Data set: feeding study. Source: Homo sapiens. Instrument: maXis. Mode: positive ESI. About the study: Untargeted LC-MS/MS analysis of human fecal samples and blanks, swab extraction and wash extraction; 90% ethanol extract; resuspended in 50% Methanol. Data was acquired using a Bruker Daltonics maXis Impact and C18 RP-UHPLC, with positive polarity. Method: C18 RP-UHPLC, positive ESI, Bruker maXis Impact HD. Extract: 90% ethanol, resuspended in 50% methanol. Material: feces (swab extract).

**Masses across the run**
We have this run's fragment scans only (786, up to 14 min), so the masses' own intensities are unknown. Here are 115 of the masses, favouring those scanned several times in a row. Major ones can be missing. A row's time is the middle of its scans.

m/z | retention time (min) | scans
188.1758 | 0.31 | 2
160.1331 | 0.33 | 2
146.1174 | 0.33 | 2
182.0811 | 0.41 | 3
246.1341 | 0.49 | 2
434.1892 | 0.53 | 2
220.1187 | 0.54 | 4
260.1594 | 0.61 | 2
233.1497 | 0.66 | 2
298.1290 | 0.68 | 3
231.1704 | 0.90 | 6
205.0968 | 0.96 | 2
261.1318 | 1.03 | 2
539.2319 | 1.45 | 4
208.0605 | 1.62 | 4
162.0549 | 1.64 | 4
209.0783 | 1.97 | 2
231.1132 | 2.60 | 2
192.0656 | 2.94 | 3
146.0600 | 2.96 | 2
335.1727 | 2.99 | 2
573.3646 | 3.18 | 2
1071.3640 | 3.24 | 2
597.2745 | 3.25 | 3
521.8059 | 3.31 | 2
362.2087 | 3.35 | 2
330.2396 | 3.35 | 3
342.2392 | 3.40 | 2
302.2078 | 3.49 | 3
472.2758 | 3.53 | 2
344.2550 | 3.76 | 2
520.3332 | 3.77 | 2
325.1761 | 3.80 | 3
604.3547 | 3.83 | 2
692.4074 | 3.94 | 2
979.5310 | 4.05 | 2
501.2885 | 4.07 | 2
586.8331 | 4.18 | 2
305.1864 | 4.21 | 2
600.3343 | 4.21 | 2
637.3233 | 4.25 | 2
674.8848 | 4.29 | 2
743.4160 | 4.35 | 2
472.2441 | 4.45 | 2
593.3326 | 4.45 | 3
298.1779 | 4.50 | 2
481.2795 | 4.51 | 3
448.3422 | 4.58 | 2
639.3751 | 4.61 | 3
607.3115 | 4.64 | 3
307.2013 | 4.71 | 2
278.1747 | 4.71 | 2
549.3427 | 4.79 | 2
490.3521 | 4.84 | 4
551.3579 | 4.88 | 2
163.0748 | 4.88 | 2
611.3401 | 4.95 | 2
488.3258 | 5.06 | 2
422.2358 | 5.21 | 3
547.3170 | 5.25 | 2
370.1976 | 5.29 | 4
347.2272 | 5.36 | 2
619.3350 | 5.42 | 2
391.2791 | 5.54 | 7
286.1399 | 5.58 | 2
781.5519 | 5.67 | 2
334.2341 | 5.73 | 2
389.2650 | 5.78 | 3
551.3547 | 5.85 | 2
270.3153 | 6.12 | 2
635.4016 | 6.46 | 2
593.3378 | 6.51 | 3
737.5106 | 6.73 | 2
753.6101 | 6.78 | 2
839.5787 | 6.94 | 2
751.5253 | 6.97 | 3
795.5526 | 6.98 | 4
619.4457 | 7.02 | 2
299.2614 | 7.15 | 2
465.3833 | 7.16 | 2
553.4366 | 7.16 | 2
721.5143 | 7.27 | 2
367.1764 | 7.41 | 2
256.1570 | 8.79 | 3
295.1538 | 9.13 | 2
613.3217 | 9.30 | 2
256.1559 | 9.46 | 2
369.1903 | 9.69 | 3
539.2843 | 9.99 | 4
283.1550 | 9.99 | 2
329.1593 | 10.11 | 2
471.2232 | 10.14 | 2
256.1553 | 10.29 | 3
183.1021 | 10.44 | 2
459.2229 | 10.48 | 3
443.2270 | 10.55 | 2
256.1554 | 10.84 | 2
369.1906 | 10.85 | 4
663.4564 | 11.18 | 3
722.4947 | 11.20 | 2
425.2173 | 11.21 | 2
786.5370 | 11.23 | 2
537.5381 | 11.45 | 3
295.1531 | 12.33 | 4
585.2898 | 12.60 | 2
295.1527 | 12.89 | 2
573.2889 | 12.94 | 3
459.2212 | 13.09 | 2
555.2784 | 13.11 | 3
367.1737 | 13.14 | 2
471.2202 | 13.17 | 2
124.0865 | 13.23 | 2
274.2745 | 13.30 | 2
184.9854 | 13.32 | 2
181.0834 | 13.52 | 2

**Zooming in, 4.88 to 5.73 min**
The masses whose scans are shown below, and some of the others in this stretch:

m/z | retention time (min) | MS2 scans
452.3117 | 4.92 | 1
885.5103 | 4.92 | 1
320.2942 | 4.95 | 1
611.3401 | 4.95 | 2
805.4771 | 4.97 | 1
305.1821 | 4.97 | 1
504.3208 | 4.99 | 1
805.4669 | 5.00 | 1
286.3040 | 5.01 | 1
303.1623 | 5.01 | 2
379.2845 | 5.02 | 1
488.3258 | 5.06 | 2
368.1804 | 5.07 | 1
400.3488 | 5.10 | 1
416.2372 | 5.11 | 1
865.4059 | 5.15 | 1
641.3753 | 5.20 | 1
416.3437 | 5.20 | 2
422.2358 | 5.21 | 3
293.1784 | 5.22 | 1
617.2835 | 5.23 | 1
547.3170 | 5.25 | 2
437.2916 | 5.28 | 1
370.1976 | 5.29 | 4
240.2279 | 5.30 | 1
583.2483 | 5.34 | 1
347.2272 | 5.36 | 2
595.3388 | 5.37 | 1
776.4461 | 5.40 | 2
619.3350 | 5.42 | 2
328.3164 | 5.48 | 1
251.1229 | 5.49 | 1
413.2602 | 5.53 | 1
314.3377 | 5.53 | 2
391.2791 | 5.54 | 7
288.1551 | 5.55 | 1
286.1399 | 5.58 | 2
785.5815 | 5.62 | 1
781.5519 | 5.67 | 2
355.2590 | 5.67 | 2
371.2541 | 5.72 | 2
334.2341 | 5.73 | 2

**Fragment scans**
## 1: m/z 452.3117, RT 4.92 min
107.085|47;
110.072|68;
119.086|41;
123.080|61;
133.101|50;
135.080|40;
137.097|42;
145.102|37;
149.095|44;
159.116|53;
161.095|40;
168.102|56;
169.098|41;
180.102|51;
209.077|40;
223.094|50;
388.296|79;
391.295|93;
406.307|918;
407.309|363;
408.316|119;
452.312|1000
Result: C24H42N3O5+; most likely C24H41N3O5 as [M+H]+. No structure assigned. Confidence 0.73.
Ranked candidates for C24H41N3O5 [M+H]+:
  O=C(O)CCCCCCCCCCCCCCCCC(=O)NC(Cc1cnc[nH]1)C(=O)O (in silico) 0.17
  other 0.83
Annotated peaks:
  m/z 107.085 C8H11+
  m/z 110.072 C5H8N3+
  m/z 119.086 C9H11+
  m/z 133.101 C10H13+
  m/z 135.080 C9H11O+
  m/z 137.097 C9H13O+
  m/z 145.102 C11H13+
  m/z 149.095 C10H13O+
  m/z 159.116 C12H15+
  m/z 168.102 C9H14NO2+
  m/z 169.098 C8H13N2O2+
  m/z 180.102 C10H14NO2+
  m/z 388.296 C23H38N3O2+ (CH2O2 + H2O lost)
  m/z 391.295 C23H39N2O3+ (CH3NO2 lost)
  m/z 406.307 C23H40N3O3+ (CH2O2 lost)
  m/z 452.312 C24H42N3O5+ (precursor)

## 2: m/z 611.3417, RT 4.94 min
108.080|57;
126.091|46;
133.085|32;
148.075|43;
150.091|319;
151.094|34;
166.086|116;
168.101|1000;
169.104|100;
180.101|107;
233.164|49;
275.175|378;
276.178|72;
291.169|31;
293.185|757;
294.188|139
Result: Best ion formula, uncertain: C33H47N4O7+. Confidence 0.85. Likely class: Tetrapyrroles and derivatives.
Annotated peaks:
  m/z 108.080 C7H10N+
  m/z 126.091 C7H12NO+
  m/z 148.075 C9H10NO+
  m/z 150.091 C9H12NO+
  m/z 166.086 C9H12NO2+
  m/z 168.101 C9H14NO2+
  m/z 180.101 C10H14NO2+
  m/z 233.164 C14H21N2O+
  m/z 275.175 C16H23N2O2+
  m/z 293.185 C16H25N2O3+

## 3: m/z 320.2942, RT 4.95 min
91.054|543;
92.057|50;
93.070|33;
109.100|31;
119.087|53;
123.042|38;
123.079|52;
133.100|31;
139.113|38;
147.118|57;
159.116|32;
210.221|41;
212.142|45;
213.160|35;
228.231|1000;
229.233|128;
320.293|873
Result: Composition C21H38NO+; not identified further. Confidence 1.00.
Ranked candidates for C21H38NO [M]+:
  benzyl-(12-hydroxydodecyl)-dimethylazanium, C[N+](C)(CCCCCCCCCCCCO)Cc1ccccc1 0.22
  benzyl-(2-hydroxydodecyl)-dimethylazanium, CCCCCCCCCCC(O)C[N+](C)(C)Cc1ccccc1 0.17
  benzyl-(11-hydroxydodecyl)-dimethylazanium, CC(O)CCCCCCCCCC[N+](C)(C)Cc1ccccc1 0.09
  other 0.52
Annotated peaks:
  m/z 91.054 C7H7+
  m/z 210.221 C14H28N+ (C7H10O lost)
  m/z 228.231 C14H30NO+ (C7H8 lost)
  m/z 320.293 C21H38NO+ (precursor)

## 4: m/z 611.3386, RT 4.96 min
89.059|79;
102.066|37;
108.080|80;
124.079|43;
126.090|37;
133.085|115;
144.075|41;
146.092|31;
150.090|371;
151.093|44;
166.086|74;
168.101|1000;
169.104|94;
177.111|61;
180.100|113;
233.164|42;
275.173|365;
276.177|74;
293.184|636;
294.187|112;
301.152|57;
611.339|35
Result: Best ion formula, uncertain: C33H47N4O7+. Confidence 0.85. Likely class: Tetrapyrroles and derivatives.
Annotated peaks:
  m/z 108.080 C7H10N+
  m/z 166.086 C9H12NO2+
  m/z 233.164 C14H21N2O+
  m/z 611.339 C33H47N4O7+ (precursor)

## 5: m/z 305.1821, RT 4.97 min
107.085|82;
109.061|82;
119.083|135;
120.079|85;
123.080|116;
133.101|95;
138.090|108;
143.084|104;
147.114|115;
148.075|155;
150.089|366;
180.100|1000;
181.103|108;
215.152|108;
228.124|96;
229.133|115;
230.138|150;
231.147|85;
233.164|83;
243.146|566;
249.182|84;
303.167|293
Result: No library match. Formula: undetermined. By mass alone: 107.085 C8H11+.

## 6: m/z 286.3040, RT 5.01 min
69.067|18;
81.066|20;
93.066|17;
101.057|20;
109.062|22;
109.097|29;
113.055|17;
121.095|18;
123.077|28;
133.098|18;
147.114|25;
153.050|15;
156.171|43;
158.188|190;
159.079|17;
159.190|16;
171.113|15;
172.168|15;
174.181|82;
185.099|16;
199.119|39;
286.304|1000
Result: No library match. Formula: undetermined.

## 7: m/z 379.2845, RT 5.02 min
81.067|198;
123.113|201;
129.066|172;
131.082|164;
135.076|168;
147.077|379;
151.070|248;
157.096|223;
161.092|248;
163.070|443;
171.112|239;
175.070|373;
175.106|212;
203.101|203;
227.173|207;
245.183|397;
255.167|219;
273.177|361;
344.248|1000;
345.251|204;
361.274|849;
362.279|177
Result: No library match. Formula: undetermined. Losses from the precursor: H2O to 361.274, H2O + NH3 to 344.248.

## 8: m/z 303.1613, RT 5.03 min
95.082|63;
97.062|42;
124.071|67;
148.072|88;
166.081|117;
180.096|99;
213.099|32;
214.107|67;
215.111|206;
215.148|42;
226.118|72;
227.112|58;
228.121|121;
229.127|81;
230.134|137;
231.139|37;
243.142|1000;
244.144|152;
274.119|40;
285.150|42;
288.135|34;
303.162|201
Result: Best ion formula, uncertain: C18H23O4+. This spectrum alone may not be enough to confirm it. Much of the strong signal is not assigned to this ion.

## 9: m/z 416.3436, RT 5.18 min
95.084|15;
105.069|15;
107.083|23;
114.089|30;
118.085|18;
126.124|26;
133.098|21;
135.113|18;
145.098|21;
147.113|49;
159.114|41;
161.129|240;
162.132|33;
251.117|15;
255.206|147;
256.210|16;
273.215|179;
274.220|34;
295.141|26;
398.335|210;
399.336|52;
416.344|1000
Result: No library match. Formula: undetermined. Losses from the precursor: H2O to 398.335. By mass alone: 118.085 C5H12NO2+.

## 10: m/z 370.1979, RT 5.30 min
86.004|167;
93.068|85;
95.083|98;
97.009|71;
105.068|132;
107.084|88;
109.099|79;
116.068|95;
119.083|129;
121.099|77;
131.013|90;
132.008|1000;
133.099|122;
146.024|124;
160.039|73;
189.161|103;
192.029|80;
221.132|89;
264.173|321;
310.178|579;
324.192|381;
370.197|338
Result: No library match. Formula: undetermined. Losses from the precursor: CH2O2 to 324.192, C2H4O2 to 310.178.

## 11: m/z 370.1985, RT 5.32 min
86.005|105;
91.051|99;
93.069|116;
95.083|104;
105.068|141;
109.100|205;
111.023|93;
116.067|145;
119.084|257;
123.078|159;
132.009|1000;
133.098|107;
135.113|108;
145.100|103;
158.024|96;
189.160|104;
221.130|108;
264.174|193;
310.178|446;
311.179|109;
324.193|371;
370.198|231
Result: Best ion formula, uncertain: C22H28NO4+. This scan alone may not settle the call. Confidence 0.74.
Annotated peaks:
  m/z 93.069 C7H9+
  m/z 109.100 C8H13+
  m/z 119.084 C9H11+
  m/z 145.100 C11H13+
  m/z 264.174 C19H22N+ (C3H6O4 lost)
  m/z 310.178 C20H24NO2+ (C2H4O2 lost)
  m/z 324.193 C21H26NO2+ (CH2O2 lost)
  m/z 370.198 C22H28NO4+ (precursor)

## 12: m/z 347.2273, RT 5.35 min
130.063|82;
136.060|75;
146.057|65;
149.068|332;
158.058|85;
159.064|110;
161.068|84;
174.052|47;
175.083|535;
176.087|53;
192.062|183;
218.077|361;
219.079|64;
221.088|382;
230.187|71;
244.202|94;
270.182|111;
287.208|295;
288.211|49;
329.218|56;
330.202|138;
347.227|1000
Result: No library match. Formula: undetermined. Losses from the precursor: NH3 to 330.202, H2O to 329.218, C2H4O2 to 287.208.

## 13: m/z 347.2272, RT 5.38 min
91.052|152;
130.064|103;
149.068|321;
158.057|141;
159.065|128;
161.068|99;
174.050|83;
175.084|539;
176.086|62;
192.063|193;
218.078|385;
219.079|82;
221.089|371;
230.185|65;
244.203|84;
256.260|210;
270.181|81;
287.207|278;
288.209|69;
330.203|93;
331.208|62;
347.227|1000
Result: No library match. Formula: undetermined. Losses from the precursor: C2H4O2 to 287.207.

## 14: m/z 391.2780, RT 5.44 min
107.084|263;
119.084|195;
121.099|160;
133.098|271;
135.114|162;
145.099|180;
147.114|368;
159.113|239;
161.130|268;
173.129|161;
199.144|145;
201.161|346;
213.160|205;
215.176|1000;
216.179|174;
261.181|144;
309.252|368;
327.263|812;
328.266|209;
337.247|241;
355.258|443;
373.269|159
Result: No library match. Formula: undetermined. Losses from the precursor: H2O to 373.269, 2 H2O to 355.258, 3 H2O to 337.247, CH2O2 + H2O to 327.263.

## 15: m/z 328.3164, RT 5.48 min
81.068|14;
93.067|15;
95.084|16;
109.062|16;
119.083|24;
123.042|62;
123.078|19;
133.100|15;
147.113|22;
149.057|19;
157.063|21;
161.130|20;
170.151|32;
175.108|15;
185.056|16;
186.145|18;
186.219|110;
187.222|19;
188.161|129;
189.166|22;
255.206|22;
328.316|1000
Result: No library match. Formula: undetermined.

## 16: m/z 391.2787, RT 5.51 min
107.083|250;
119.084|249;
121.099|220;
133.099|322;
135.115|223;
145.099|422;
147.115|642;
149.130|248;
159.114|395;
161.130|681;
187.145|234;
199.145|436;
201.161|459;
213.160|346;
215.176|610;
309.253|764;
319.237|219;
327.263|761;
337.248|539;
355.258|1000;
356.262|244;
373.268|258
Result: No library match. Formula: undetermined. Losses from the precursor: H2O to 373.268, 2 H2O to 355.258, 3 H2O to 337.248, CH2O2 + H2O to 327.263.

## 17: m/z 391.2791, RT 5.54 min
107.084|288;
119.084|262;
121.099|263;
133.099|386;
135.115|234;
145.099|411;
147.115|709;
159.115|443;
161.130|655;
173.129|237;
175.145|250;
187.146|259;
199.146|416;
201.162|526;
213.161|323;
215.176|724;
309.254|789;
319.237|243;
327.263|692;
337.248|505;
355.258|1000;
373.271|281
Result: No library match. Formula: undetermined. Losses from the precursor: 2 H2O to 355.258, 3 H2O to 337.248, CH2O2 + H2O to 327.263.

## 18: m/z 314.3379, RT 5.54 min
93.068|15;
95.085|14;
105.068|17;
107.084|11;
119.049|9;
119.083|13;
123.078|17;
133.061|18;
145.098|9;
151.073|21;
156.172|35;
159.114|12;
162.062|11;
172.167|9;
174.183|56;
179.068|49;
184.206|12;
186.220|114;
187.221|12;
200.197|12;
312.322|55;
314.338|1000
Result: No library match. Formula: undetermined.

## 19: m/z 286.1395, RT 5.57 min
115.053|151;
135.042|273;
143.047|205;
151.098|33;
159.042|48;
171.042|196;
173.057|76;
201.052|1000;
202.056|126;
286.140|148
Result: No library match. Ranked ion formulas (unconfirmed): C12H20N3O5+, score 0.20.

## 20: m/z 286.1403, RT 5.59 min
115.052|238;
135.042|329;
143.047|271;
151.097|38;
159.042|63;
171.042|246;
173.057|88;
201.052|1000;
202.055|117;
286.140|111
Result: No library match. Ranked ion formulas (unconfirmed): C12H20N3O5+, score 0.18.

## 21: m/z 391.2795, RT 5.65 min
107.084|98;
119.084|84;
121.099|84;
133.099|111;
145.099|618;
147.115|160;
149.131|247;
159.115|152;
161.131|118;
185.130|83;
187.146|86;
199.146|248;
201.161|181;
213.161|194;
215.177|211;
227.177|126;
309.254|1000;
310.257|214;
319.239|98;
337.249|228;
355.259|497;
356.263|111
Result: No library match. Formula: undetermined. Losses from the precursor: 2 H2O to 355.259, 3 H2O to 337.249.

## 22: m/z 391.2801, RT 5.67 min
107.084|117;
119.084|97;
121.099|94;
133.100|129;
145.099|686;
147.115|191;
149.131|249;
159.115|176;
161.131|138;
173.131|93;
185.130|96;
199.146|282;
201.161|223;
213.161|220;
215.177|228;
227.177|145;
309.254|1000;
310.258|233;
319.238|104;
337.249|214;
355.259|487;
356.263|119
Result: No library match. Formula: undetermined. Losses from the precursor: 2 H2O to 355.259, 3 H2O to 337.249.

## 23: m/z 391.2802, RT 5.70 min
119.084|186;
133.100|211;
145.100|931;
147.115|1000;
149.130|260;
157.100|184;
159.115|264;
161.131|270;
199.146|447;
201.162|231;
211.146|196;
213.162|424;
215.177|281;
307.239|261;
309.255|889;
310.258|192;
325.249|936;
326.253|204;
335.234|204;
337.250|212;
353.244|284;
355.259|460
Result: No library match. Formula: undetermined. Losses from the precursor: 2 H2O to 355.259, 3 H2O to 337.250.

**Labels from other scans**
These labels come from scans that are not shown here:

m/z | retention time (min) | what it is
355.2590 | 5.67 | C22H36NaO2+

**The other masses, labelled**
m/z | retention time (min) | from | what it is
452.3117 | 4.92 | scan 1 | probably C24H41N3O5 [M+H]+
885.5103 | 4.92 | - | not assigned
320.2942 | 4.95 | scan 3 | C21H38NO+
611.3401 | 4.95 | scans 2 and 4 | tentatively C33H47N4O7+
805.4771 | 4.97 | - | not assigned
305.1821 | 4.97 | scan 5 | not assigned
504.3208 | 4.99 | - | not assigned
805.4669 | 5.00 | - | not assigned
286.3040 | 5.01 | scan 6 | not assigned
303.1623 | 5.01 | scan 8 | tentatively C18H23O4+ (the spectrum may be mixed)
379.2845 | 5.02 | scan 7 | not assigned
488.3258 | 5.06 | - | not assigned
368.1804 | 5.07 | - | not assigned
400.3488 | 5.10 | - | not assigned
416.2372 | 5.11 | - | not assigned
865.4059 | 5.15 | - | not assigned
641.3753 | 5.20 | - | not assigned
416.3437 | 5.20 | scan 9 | not assigned
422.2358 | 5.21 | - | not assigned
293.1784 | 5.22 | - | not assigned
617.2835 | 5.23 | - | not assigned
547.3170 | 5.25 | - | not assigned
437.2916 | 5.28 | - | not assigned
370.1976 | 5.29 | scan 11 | tentatively C22H28NO4+
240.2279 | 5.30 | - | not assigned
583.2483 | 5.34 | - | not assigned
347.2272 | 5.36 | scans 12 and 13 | not assigned
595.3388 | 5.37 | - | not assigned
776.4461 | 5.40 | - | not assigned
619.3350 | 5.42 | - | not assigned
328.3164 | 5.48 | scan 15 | not assigned
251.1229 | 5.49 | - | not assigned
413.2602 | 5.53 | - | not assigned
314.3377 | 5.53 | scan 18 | not assigned
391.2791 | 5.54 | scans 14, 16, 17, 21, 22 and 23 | not assigned
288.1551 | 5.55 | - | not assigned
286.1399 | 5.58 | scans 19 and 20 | not assigned
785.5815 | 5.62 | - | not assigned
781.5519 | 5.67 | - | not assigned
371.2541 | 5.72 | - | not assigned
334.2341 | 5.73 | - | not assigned